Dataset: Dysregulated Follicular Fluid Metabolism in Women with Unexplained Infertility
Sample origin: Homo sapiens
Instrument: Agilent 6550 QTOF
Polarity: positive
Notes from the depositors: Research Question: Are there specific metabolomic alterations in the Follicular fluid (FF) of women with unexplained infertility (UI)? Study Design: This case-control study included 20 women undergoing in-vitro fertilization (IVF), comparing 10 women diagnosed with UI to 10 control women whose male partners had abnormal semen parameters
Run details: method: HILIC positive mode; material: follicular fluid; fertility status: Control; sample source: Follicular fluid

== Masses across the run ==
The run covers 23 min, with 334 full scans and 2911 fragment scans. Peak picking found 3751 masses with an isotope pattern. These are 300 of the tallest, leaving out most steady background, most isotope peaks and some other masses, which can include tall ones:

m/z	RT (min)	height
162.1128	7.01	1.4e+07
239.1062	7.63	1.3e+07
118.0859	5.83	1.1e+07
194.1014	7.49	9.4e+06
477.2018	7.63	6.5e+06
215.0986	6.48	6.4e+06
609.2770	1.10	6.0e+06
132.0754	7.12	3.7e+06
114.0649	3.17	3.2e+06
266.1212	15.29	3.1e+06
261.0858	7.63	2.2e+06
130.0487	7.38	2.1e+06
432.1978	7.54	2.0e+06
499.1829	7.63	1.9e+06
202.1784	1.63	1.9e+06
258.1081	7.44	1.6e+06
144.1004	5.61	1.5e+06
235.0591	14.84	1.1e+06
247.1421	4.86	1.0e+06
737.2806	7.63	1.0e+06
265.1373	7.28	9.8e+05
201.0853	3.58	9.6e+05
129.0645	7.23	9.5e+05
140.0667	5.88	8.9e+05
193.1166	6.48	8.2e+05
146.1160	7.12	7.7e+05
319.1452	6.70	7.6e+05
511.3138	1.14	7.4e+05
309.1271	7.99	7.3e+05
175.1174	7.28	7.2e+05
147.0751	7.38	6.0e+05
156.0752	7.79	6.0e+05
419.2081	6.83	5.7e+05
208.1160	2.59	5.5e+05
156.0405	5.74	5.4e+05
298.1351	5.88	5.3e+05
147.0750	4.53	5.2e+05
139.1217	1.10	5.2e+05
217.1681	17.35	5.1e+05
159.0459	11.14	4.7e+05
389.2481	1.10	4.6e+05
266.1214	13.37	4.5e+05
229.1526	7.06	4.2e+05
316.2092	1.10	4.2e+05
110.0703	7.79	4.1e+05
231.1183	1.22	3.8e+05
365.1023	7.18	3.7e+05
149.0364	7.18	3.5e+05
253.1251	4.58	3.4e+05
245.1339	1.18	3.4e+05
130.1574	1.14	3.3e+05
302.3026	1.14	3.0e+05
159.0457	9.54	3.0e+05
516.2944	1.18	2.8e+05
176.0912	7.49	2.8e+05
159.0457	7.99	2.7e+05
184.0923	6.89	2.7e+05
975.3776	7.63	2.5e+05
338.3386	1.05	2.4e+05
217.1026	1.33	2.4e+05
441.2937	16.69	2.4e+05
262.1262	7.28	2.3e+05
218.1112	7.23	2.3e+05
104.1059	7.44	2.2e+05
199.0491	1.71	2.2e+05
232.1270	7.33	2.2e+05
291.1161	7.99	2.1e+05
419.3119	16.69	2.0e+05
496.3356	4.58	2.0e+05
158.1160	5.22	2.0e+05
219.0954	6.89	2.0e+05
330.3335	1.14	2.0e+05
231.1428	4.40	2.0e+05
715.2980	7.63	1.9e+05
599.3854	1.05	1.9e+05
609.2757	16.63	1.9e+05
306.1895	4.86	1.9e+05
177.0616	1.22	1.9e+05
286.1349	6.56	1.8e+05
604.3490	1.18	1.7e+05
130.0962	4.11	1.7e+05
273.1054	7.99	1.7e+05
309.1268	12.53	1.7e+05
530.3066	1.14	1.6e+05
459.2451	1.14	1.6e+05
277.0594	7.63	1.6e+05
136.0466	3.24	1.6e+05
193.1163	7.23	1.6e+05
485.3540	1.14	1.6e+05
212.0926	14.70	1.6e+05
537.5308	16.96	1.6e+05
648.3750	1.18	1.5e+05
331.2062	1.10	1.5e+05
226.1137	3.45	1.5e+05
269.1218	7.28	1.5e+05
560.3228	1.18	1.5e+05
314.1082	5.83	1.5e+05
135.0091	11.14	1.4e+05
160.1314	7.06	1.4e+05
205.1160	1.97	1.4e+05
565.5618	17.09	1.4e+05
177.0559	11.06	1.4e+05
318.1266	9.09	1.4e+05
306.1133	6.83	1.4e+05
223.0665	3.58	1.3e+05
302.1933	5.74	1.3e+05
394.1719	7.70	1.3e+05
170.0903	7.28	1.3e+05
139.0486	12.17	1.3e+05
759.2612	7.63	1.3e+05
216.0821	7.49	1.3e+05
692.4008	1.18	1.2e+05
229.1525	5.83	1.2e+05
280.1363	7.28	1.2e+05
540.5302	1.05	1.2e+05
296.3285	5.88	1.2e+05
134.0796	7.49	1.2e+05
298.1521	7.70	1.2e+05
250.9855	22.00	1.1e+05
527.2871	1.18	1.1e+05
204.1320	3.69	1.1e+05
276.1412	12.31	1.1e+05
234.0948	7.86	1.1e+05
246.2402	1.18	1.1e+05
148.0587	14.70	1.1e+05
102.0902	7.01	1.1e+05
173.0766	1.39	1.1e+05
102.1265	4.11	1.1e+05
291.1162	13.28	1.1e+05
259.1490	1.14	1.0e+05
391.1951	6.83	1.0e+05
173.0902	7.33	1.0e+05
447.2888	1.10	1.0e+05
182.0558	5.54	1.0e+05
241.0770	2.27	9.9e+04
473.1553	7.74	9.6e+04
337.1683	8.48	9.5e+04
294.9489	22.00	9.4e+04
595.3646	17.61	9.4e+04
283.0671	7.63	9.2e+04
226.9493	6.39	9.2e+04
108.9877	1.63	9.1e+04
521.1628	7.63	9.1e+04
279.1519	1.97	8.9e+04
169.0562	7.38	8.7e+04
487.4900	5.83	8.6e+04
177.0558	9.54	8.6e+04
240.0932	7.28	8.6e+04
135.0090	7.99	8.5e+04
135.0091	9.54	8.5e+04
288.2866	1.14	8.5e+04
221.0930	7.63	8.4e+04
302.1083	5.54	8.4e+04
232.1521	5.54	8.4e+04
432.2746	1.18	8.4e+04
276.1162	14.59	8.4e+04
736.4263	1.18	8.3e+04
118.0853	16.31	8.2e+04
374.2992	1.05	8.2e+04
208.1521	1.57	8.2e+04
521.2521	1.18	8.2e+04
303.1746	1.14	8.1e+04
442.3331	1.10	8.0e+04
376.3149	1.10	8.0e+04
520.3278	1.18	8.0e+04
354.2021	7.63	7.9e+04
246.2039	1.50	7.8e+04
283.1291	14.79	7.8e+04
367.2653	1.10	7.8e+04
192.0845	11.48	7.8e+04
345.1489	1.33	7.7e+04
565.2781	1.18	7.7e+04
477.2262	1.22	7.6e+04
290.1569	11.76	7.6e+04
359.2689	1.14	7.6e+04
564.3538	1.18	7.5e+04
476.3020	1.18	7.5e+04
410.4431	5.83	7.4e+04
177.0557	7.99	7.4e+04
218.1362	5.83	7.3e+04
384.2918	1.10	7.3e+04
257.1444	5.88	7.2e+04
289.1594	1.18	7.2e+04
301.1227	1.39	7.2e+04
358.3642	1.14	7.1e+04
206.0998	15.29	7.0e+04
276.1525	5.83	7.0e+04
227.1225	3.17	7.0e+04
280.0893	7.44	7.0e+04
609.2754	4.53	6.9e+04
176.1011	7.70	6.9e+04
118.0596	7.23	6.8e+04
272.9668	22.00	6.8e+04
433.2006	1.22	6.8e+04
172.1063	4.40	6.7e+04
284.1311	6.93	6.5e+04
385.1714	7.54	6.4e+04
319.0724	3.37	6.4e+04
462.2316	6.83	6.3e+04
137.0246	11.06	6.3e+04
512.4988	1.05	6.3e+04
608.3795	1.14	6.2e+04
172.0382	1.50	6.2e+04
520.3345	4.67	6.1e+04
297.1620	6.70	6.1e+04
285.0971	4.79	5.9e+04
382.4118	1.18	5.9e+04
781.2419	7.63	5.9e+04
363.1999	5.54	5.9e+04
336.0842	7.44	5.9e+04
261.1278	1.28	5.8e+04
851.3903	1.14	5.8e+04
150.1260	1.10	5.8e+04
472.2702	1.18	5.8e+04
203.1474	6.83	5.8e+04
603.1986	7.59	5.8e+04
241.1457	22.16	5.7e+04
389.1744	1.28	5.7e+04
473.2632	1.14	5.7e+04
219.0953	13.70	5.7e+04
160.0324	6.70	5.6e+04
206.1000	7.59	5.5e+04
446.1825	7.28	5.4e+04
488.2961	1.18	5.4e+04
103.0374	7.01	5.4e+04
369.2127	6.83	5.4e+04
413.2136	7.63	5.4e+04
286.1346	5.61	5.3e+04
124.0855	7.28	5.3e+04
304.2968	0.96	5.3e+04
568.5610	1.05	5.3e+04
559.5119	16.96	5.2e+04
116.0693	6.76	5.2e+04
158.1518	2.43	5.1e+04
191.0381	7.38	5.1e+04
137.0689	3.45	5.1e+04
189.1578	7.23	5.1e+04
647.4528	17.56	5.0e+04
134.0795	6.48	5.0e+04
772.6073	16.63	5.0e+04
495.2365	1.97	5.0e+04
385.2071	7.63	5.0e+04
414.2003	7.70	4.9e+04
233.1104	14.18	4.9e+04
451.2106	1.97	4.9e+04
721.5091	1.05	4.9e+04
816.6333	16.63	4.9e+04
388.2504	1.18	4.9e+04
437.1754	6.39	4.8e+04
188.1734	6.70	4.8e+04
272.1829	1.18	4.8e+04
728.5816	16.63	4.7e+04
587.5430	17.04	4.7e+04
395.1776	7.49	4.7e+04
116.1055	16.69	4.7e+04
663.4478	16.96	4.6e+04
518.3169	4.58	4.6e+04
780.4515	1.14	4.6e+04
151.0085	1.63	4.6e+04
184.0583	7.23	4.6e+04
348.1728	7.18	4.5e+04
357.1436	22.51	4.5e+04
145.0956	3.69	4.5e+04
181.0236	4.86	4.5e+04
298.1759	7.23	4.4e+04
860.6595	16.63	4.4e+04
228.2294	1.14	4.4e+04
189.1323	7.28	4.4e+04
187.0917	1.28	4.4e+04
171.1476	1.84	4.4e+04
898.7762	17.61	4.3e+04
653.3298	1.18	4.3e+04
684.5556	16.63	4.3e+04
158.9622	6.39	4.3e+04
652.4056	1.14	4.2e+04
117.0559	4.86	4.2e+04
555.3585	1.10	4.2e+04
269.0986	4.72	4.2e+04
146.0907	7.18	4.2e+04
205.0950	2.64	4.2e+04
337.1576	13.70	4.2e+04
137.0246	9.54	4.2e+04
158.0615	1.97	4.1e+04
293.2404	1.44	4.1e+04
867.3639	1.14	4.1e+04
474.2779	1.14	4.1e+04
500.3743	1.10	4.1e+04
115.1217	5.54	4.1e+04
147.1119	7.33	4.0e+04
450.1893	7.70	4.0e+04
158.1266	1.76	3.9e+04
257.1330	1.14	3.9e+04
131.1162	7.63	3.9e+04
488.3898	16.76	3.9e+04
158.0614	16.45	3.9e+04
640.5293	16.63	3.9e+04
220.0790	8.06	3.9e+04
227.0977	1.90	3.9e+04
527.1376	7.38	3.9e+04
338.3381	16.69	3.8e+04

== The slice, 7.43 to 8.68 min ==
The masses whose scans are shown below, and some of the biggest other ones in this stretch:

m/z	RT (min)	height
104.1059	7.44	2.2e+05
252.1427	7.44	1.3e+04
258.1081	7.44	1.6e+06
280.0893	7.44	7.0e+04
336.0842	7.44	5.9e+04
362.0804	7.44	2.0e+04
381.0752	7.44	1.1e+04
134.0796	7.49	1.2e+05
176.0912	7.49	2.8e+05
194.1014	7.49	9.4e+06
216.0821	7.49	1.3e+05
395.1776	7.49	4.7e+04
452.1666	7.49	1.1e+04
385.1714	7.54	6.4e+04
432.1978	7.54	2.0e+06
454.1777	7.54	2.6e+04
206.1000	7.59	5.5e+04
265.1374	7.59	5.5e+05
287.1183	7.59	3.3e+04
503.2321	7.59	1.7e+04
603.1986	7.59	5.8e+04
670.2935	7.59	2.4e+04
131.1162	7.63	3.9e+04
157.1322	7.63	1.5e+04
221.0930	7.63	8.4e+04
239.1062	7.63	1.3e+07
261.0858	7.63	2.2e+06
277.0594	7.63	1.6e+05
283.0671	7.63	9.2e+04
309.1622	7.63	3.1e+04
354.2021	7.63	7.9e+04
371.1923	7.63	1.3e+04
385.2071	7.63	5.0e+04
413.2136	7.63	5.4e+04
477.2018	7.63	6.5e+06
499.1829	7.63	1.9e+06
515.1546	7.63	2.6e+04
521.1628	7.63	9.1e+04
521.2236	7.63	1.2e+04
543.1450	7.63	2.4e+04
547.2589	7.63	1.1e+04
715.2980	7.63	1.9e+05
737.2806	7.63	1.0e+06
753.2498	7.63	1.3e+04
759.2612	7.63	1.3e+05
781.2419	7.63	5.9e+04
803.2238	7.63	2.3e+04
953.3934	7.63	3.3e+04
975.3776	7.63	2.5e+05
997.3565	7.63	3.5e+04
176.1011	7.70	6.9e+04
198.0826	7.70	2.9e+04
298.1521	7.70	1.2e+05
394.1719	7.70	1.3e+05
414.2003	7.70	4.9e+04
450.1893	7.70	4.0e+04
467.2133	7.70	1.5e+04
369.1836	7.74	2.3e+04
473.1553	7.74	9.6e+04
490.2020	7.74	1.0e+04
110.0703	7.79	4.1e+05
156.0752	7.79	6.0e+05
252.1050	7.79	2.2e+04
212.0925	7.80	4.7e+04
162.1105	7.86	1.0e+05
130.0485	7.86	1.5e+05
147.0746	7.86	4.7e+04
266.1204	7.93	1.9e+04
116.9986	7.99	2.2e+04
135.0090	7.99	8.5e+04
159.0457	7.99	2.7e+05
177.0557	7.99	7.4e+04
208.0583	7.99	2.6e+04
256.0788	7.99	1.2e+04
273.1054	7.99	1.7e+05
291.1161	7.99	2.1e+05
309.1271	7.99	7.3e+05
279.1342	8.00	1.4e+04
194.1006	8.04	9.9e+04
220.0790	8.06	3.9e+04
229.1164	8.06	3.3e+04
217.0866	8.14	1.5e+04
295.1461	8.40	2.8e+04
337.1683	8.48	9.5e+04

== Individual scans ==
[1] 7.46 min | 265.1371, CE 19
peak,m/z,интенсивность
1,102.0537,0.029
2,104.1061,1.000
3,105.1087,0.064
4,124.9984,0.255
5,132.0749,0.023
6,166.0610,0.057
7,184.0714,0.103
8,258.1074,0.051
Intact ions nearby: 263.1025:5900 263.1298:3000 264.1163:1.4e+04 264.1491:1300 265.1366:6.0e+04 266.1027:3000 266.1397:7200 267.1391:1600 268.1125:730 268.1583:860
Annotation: Fragments with one fitting formula: 104.1061 C5H14NO+. Possible markers: 104.1061 (choline). Candidate ion formulas, none certain: C10H21N2O6+ 0.19.

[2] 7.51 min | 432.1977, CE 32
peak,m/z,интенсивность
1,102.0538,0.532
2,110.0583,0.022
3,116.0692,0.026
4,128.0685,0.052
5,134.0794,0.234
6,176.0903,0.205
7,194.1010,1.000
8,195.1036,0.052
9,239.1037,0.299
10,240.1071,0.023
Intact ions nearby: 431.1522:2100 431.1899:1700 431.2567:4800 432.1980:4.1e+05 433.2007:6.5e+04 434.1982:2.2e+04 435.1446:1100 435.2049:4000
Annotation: Fragments with one fitting formula: 134.0794 C5H12NO3+, 102.0538 C4H8NO2+.

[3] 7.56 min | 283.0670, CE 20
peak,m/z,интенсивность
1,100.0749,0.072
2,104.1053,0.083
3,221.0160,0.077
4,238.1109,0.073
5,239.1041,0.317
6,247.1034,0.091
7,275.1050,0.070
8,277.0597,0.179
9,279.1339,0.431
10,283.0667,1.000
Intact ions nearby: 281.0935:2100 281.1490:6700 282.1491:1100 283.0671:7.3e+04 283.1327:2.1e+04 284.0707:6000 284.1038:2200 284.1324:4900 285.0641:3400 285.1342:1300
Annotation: Fragments with one fitting formula: 104.1053 C5H14NO+. Possible markers: 104.1053 (choline).

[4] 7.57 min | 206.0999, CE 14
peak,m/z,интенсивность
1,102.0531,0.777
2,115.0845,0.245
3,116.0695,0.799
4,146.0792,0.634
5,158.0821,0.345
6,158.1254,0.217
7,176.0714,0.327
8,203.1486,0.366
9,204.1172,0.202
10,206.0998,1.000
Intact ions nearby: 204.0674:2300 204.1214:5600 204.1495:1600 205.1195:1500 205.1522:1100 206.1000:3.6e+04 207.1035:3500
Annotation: Best ion formula, uncertain: C8H16NO5+.

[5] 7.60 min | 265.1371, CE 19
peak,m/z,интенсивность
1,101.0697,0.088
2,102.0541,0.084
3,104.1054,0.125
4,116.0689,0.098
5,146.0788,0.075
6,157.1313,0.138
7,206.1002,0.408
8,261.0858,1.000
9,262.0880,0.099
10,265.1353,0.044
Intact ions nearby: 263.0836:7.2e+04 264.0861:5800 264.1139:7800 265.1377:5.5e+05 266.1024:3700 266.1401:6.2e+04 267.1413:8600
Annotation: Fragments with one fitting formula: 116.0689 C5H10NO2+, 104.1054 C5H14NO+, 102.0541 C4H8NO2+, 101.0697 C4H9N2O+.

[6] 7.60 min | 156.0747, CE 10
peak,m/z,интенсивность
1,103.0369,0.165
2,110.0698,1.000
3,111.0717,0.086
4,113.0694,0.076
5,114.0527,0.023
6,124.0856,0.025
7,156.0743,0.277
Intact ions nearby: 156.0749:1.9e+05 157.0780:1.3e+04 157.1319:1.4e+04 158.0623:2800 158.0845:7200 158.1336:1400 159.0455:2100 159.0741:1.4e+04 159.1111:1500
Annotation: Ion formula C6H10N3O2+; adduct and structure open. Confidence 0.98.
Peaks: 110.0698: C5H8N3+ loss of CH2O2 | 113.0694: C5H9N2O+ loss of HNCO | 156.0743: C6H10N3O2+ precursor

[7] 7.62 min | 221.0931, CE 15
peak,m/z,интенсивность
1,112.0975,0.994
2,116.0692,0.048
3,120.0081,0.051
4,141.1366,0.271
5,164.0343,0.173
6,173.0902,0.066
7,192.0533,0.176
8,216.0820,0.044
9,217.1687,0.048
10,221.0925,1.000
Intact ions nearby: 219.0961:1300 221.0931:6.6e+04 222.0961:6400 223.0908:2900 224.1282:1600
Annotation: Ion formula C8H17N2O3S+; adduct and structure open. This ion alone may not settle the call.

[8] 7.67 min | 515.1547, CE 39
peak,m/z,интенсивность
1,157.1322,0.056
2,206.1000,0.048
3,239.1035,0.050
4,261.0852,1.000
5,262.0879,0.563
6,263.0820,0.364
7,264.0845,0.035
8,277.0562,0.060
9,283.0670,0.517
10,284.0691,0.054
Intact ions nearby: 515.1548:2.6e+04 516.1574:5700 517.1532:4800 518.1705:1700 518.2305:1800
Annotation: Ion formula C16H36KN4O8S2+; adduct and structure open. This ion alone may not settle the call. Confidence 0.91.
Peaks: 157.1322: C8H17N2O+ | 206.1000: C8H16NO5+ | 262.0879: C14H16NO2S+

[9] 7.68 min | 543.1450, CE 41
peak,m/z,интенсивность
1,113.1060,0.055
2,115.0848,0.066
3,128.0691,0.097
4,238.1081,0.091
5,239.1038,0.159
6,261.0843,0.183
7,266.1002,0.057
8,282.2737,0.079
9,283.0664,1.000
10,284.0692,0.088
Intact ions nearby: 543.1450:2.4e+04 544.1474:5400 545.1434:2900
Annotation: Fragments with one fitting formula: 115.0848 C5H11N2O+, 113.1060 C6H13N2+.

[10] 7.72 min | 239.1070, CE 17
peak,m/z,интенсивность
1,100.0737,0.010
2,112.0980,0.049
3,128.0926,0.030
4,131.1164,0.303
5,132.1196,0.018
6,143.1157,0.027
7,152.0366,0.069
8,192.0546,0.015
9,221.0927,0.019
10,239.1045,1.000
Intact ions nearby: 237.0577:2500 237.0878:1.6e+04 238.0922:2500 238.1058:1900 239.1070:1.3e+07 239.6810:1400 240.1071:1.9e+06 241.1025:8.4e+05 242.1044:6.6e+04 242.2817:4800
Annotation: Likely 4-(2-Hydroxyethyl)-1-piperazineethanesulfonic acid, O=S(=O)(O)CCN1CCN(CCO)CC1 (C8H18N2O4S, [M+H]+). Confidence 0.71.
Ranked candidates for C8H18N2O4S [M+H]+: 4-(2-Hydroxyethyl)-1-piperazineethanesulfonic acid, O=S(=O)(O)CCN1CCN(CCO)CC1 0.71 | other 0.29
Peaks: 131.1164: C6H15N2O+ loss of C2H4O3S | 152.0366: C4H10NO3S+ loss of C4H9NO | 221.0927: C8H17N2O3S+ loss of H2O | 239.1045: C8H19N2O4S+ precursor

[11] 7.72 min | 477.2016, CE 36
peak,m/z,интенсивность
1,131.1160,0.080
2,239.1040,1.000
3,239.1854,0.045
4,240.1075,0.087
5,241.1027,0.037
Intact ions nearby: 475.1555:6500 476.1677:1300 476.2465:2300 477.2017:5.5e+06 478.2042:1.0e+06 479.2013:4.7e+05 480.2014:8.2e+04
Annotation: Appears at about the same time as scan 10, and together they fit one molecule, C8H18N2O4S, as [M+H]+ there and [2M+H]+ here. That would make the ion C16H37N4O8S2+.
Peaks: 131.1160: C6H15N2O+ | 239.1854: C12H23N4O+

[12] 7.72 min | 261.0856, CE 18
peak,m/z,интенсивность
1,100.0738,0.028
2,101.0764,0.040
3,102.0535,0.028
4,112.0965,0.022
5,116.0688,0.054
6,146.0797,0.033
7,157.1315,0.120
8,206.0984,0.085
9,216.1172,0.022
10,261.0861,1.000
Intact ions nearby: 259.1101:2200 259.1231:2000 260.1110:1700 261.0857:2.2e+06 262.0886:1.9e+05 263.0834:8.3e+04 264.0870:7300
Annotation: [M+Na]+ of C8H18N2O4S; best candidate, uncertain: 4-(2-Hydroxyethyl)-1-piperazineethanesulfonic acid, O=S(=O)(O)CCN1CCN(CCO)CC1. Confidence 0.61.
Ranked candidates for C8H18N2O4S [M+Na]+: 4-(2-Hydroxyethyl)-1-piperazineethanesulfonic acid, O=S(=O)(O)CCN1CCN(CCO)CC1 0.61 | other 0.39
Peaks: 102.0535: C4H8NO2+ loss of C4H10NNaO2S | 116.0688: C5H10NO2+ loss of C3H8NNaO2S | 146.0797: C6H12NO3+ loss of C2H6NNaOS | 157.1315: C8H17N2O+ loss of HNaO3S | 261.0861: C8H18N2NaO4S+ precursor

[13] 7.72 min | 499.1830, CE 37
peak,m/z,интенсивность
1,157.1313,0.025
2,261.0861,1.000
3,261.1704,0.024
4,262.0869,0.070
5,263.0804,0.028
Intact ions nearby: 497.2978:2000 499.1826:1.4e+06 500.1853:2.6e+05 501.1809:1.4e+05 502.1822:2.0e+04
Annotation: Comes out with scan 12, and together they fit one molecule, C8H18N2O4S, as [M+Na]+ there and [2M+Na]+ here. That would make the ion C16H36N4NaO8S2+.

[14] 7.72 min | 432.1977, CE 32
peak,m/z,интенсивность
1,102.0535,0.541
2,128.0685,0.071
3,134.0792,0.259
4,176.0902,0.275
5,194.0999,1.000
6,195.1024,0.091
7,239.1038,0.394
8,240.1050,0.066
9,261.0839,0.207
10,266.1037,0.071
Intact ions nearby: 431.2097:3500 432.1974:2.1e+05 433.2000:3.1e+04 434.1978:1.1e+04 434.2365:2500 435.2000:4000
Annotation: Fragments with one fitting formula: 134.0792 C5H12NO3+, 102.0535 C4H8NO2+.

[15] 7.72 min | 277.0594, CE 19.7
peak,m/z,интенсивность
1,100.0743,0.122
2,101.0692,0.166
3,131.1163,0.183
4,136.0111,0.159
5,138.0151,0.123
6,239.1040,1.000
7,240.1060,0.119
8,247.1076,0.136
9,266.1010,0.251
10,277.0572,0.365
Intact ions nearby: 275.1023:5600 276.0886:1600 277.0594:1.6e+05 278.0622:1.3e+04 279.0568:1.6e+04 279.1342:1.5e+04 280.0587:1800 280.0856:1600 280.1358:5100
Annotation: Comes out with scan 12, and the two masses fit one molecule, C8H18N2O4S, as [M+Na]+ there and [M+K]+ here. That would make the ion C8H18KN2O4S+.

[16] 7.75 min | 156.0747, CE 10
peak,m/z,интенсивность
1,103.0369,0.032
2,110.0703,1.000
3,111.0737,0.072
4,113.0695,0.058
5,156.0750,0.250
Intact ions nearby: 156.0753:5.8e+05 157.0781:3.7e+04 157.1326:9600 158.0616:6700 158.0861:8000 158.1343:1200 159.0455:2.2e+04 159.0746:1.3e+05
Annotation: Likely histidine, NC(Cc1c[nH]cn1)C(=O)O (C6H9N3O2, [M+H]+). Confidence 0.90.
Ranked candidates for C6H9N3O2 [M+H]+: histidine, NC(Cc1c[nH]cn1)C(=O)O 0.90 | other 0.10
Peaks: 110.0703: C5H8N3+ histidine immonium | 113.0695: C5H9N2O+ loss of HNCO | 156.0750: C6H10N3O2+ precursor

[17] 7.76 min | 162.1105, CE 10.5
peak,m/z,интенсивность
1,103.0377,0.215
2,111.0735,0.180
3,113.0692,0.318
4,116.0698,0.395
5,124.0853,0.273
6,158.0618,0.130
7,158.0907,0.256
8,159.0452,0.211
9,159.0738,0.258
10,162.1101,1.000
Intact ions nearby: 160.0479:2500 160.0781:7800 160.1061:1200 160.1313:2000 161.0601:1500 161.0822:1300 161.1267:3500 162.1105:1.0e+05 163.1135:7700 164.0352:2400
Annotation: Best ion formula, uncertain: C7H16NO3+. This spectrum alone may not be enough to confirm it. Much of the strong signal is not assigned to this ion.

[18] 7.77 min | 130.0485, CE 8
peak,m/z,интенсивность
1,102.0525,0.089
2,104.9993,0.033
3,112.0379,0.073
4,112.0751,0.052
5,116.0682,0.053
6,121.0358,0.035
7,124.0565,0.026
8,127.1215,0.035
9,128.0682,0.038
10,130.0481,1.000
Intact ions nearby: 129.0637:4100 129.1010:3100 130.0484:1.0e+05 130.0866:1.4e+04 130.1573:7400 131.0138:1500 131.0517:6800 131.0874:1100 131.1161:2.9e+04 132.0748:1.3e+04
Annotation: Best ion formula, uncertain: C5H8NO3+.

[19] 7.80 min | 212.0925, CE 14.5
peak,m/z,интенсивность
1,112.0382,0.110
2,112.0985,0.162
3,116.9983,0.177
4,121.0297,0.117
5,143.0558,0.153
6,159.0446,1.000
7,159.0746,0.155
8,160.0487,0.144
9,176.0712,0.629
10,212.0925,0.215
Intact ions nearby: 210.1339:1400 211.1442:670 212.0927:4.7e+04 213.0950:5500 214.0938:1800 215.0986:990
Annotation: Precursor loses 2 H2O to 176.0712, C3H9NO2 to 121.0297. Fragments with one fitting formula: 112.0382 C5H6NO2+.

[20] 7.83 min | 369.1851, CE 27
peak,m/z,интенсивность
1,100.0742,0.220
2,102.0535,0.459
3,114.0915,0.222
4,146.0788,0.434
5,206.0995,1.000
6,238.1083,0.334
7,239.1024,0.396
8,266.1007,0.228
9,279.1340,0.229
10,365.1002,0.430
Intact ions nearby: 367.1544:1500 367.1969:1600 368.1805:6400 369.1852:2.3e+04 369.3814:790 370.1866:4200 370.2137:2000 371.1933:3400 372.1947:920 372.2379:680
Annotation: Fragments with one fitting formula: 102.0535 C4H8NO2+.

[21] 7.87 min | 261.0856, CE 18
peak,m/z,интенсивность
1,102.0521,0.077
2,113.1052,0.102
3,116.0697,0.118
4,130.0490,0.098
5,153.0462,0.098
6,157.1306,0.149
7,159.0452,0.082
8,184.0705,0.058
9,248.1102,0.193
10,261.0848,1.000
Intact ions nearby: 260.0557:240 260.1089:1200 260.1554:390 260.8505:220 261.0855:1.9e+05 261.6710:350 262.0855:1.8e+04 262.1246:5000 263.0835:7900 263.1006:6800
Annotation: Fragments with one fitting formula: 130.0490 C5H8NO3+, 116.0697 C5H10NO2+.

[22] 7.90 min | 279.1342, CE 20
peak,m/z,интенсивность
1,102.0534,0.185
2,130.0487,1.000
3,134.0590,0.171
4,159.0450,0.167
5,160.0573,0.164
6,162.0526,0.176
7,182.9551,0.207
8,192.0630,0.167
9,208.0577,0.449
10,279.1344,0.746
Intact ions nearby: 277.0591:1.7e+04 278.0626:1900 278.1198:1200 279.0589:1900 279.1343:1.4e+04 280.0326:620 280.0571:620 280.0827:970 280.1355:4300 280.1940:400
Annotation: Fragments with one fitting formula: 130.0487 C5H8NO3+, 102.0534 C4H8NO2+.

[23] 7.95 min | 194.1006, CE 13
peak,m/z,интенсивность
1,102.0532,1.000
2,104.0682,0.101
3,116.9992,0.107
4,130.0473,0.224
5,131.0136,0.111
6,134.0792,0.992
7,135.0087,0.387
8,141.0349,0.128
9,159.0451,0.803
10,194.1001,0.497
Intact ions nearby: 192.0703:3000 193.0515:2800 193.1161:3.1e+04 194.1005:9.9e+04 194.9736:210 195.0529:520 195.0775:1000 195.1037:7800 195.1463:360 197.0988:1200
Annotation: C7H16NO5+; most likely C7H15NO5 as [M+H]+. No structure assigned. Confidence 0.76.
Ranked candidates for C7H15NO5 [M+H]+: CC(NCC(O)C(O)CO)C(=O)O 0.10 | CC(O)C(NC(C)C(O)O)C(=O)O 0.05 | O=C(O)CCNCC(O)C(O)CO (in silico) 0.03 | other 0.82
Peaks: 102.0532: C4H8NO2+ loss of C3H8O3 | 134.0792: C5H12NO3+ loss of C2H4O2 | 194.1001: C7H16NO5+ precursor

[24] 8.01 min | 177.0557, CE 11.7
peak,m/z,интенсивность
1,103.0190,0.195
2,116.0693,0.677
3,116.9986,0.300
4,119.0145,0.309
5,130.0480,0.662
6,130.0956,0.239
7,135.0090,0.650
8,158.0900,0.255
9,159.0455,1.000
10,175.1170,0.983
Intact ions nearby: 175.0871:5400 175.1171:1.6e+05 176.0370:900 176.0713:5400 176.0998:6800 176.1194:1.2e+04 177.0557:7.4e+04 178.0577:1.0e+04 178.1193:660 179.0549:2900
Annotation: Likely iron adduct ion: FeC6H17O2+. Confidence 0.85.

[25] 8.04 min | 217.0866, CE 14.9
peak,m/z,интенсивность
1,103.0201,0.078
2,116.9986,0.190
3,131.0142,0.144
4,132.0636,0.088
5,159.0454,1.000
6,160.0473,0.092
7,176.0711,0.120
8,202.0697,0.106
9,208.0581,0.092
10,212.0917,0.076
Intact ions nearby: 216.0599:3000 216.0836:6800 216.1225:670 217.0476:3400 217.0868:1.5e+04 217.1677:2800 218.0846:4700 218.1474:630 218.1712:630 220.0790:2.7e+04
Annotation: Unknown.

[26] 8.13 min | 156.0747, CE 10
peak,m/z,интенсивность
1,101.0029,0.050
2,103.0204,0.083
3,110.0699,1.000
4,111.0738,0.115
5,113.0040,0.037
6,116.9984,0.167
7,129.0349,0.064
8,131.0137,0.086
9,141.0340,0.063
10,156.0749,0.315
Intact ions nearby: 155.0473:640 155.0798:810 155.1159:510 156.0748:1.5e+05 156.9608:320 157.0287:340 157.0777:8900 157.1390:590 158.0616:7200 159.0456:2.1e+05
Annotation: [M+H]+ of C6H9N3O2: histidine, NC(Cc1c[nH]cn1)C(=O)O. Confidence 0.91.
Ranked candidates for C6H9N3O2 [M+H]+: histidine, NC(Cc1c[nH]cn1)C(=O)O 0.91 | other 0.09
Peaks: 110.0699: C5H8N3+ histidine immonium | 156.0749: C6H10N3O2+ precursor

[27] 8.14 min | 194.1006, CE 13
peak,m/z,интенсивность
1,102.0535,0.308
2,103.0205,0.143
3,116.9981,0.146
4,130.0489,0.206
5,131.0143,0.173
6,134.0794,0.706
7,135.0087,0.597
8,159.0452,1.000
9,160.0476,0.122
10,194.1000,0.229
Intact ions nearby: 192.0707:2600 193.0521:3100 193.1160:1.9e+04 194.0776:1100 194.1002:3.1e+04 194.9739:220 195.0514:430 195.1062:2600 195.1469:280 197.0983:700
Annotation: C7H16NO5+; most likely C7H15NO5 as [M+H]+. No structure assigned. Much of the strong signal is not assigned to this ion.

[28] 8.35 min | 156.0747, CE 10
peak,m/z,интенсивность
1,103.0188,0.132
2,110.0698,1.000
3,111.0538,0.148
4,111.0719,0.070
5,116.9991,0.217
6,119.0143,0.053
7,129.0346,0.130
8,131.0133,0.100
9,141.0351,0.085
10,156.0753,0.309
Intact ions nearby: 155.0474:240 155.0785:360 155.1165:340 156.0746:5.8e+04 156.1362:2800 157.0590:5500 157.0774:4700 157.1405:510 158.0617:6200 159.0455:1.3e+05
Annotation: [M+H]+ of C6H9N3O2: histidine, NC(Cc1c[nH]cn1)C(=O)O. Confidence 0.91.
Ranked candidates for C6H9N3O2 [M+H]+: histidine, NC(Cc1c[nH]cn1)C(=O)O 0.91 | other 0.09
Peaks: 110.0698: C5H8N3+ histidine immonium | 111.0538: C5H7N2O+ loss of CH3NO | 156.0753: C6H10N3O2+ precursor

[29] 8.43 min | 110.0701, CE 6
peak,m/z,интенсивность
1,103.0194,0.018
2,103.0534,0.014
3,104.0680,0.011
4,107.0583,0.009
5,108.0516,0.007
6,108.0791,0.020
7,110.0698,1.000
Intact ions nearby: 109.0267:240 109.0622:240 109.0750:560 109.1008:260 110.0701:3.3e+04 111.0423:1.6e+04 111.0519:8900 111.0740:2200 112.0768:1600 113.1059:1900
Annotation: This mass peaks at the same time as that of scan 16, which has this ion among its fragments, so it may be a piece broken off in the ion source. Without that clue: Ion formula C5H8N3+; adduct and structure open. Possibly formed in the source.

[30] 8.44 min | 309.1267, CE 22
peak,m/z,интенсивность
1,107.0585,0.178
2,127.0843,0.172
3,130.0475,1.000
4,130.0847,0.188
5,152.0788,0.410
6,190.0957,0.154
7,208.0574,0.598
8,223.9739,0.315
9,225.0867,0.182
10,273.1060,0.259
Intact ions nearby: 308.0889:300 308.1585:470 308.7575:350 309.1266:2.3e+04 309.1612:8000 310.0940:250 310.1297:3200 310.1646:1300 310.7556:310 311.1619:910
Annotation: Ion formula C11H21N2O8+; adduct and structure open. A better scan would help confirm this.

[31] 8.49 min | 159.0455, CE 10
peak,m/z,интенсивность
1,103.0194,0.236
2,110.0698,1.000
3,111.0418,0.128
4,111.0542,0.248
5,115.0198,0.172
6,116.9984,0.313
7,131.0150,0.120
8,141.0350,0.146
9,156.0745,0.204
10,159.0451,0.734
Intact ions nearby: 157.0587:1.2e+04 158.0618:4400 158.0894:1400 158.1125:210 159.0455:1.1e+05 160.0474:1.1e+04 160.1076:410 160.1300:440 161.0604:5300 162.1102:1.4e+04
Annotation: Precursor loses H2O to 141.0350, C2H4 to 131.0150, C3H6 to 116.9984, CH4S to 111.0418. Fragments with one fitting formula: 111.0542 C5H7N2O+, 110.0698 C5H8N3+. Possible markers: 110.0698 (histidine immonium).

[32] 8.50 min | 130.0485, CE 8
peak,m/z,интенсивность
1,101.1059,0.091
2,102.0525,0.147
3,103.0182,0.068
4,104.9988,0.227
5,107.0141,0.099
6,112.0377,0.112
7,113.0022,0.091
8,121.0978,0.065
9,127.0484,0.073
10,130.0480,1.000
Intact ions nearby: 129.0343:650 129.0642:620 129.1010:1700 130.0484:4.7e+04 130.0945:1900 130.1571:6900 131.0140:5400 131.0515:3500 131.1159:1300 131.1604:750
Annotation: Best ion formula, uncertain: C5H8NO3+.

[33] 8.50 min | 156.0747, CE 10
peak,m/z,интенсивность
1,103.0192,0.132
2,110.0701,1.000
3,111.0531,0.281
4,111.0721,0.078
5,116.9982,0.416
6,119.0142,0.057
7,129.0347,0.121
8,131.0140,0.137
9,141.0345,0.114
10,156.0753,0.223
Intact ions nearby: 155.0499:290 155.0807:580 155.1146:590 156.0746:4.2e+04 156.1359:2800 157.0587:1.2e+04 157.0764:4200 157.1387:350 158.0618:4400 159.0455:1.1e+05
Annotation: [M+H]+ of C6H9N3O2: histidine, NC(Cc1c[nH]cn1)C(=O)O.

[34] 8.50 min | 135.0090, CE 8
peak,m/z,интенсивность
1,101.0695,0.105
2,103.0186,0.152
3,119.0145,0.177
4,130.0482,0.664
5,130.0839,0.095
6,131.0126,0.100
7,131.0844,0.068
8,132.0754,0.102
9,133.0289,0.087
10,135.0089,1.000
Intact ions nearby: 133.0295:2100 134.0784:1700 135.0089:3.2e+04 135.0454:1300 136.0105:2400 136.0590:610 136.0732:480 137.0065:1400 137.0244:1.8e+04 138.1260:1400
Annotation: No annotation.

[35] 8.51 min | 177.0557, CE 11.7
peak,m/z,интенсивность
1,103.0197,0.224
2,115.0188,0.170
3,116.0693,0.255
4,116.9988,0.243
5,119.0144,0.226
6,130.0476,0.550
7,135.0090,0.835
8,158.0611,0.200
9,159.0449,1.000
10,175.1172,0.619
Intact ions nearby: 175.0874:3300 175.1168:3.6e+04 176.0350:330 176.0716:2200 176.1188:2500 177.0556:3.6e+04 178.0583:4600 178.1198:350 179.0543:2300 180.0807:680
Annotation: Likely iron adduct ion: FeC6H17O2+. Confidence 0.85.

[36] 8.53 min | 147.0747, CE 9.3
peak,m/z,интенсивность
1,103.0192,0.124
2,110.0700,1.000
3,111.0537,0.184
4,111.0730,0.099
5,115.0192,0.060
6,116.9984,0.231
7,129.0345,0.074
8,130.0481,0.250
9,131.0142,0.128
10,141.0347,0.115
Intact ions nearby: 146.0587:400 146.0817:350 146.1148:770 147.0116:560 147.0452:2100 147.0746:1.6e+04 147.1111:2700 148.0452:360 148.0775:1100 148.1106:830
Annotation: Ion formula C5H11N2O3+; adduct and structure open. A better scan would help confirm this.

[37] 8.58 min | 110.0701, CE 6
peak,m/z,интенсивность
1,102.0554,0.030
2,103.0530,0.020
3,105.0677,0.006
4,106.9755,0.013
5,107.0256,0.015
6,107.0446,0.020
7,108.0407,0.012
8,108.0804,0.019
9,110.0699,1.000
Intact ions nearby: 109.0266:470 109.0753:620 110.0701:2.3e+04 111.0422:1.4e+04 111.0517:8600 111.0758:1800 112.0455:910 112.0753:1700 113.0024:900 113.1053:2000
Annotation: This mass peaks at the same time as that of scan 16, which has this ion among its fragments, so it may be a piece formed before the scan. Without that clue: Best ion formula, uncertain: C5H8N3+. Possibly formed in the source.

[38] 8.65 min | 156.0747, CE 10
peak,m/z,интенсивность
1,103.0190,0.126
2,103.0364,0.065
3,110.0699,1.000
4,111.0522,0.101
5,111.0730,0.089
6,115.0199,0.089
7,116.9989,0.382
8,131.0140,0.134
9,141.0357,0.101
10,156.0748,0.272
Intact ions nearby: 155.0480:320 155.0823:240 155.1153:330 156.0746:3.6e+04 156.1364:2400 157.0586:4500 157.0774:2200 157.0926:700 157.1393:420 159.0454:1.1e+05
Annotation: [M+H]+ of C6H9N3O2: histidine, NC(Cc1c[nH]cn1)C(=O)O. Confidence 0.91.
Ranked candidates for C6H9N3O2 [M+H]+: histidine, NC(Cc1c[nH]cn1)C(=O)O 0.91 | other 0.09
Peaks: 110.0699: C5H8N3+ histidine immonium | 156.0748: C6H10N3O2+ precursor

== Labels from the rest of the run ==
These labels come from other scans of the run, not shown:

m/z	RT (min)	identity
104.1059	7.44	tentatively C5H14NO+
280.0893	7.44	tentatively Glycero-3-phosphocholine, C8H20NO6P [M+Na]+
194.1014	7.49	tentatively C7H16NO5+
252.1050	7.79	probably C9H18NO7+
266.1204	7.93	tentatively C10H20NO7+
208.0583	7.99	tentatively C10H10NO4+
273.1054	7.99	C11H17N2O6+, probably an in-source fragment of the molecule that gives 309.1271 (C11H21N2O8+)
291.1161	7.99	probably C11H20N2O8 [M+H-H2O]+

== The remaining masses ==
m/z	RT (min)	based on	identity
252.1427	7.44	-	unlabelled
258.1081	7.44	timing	probably [M+H]+ of the molecule that gives 280.0893 (tentatively Glycero-3-phosphocholine)
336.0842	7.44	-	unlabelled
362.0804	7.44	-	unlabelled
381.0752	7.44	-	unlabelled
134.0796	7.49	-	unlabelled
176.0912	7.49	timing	probably [M+H-H2O]+ of the molecule that gives 194.1014 (tentatively C7H15NO5)
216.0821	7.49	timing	probably [M+Na]+ of the molecule that gives 194.1014 (tentatively C7H15NO5)
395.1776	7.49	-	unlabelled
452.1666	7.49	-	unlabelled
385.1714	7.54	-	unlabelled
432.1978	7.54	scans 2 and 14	unlabelled
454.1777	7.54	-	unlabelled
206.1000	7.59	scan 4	tentatively C8H16NO5+
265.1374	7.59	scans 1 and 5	unlabelled
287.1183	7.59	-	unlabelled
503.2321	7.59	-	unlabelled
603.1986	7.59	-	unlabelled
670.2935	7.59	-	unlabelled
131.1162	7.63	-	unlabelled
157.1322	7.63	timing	probably an in-source fragment of the molecule that gives 261.0858 (C8H18N2O4S), usually a lab contaminant
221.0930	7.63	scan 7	probably C8H17N2O3S+
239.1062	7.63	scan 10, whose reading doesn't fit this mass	unlabelled
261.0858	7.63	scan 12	tentatively 4-(2-Hydroxyethyl)-1-piperazineethanesulfonic acid, C8H18N2O4S [M+Na]+, usually a lab contaminant
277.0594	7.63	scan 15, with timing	probably [M+K]+ of the molecule that gives 261.0858 (C8H18N2O4S), usually a lab contaminant
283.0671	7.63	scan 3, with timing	probably [M+2Na-H]+ of the molecule that gives 261.0858 (C8H18N2O4S), usually a lab contaminant
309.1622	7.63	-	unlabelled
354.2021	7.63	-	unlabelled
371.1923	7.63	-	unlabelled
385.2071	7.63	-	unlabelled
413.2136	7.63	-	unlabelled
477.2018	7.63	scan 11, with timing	probably [2M+H]+ of the molecule that gives 261.0858 (C8H18N2O4S), usually a lab contaminant
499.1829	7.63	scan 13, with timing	probably [2M+Na]+ of the molecule that gives 261.0858 (C8H18N2O4S), usually a lab contaminant
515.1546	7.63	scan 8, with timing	probably [2M+K]+ of the molecule that gives 261.0858 (C8H18N2O4S), usually a lab contaminant
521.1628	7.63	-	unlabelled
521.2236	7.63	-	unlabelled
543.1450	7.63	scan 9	unlabelled
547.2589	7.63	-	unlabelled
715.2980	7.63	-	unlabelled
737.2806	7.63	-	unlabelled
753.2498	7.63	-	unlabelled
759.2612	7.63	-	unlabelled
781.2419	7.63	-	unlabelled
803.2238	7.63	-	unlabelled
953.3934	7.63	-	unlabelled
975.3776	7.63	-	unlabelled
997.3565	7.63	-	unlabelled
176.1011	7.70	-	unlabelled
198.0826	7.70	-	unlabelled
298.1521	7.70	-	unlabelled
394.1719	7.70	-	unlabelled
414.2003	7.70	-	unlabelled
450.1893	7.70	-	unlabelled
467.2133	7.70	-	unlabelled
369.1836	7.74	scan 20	unlabelled
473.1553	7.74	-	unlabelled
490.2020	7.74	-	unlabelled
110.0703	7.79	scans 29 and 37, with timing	C5H8N3+, probably an in-source fragment of the molecule that gives 156.0752 (likely histidine)
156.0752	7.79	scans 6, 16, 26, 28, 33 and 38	likely histidine, C6H9N3O2 [M+H]+
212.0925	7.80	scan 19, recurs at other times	unlabelled (perhaps background, or a peak's tail)
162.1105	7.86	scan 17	tentatively C7H16NO3+ (the spectrum may be mixed)
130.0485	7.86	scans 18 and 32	tentatively C5H8NO3+
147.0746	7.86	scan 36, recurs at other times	probably C5H11N2O3+ (perhaps background, or a peak's tail)
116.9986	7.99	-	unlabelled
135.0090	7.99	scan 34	unlabelled
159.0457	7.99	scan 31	unlabelled
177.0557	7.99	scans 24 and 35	probably an iron adduct ion
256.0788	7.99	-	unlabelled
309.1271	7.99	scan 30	probably C11H21N2O8+
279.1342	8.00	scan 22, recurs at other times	unlabelled (perhaps background, or a peak's tail)
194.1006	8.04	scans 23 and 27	probably C7H15NO5 [M+H]+
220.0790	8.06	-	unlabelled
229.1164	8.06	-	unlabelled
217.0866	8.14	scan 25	unlabelled
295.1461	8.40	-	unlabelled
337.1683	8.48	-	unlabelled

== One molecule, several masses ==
- At 7.44 min, 2 masses probably come from one molecule, tentatively Glycero-3-phosphocholine (C8H20NO6P): 280.0893 [M+Na]+ and 258.1081 [M+H]+.
- At 7.49 min, 3 masses probably come from one molecule, C7H15NO5: 194.1014 [M+H]+, 216.0821 [M+Na]+ and 176.0912 [M+H-H2O]+.
- At 7.63 min, 7 masses probably come from one molecule, tentatively 4-(2-Hydroxyethyl)-1-piperazineethanesulfonic acid (C8H18N2O4S), usually a lab contaminant: 261.0858 [M+Na]+, 277.0594 [M+K]+, 283.0671 [M+2Na-H]+, 477.2018 [2M+H]+, 499.1829 [2M+Na]+, 515.1546 [2M+K]+ and 157.1322 fragment.
- At 7.79 min, 2 masses probably come from one molecule, likely histidine (C6H9N3O2): 156.0752 [M+H]+ and 110.0703 fragment.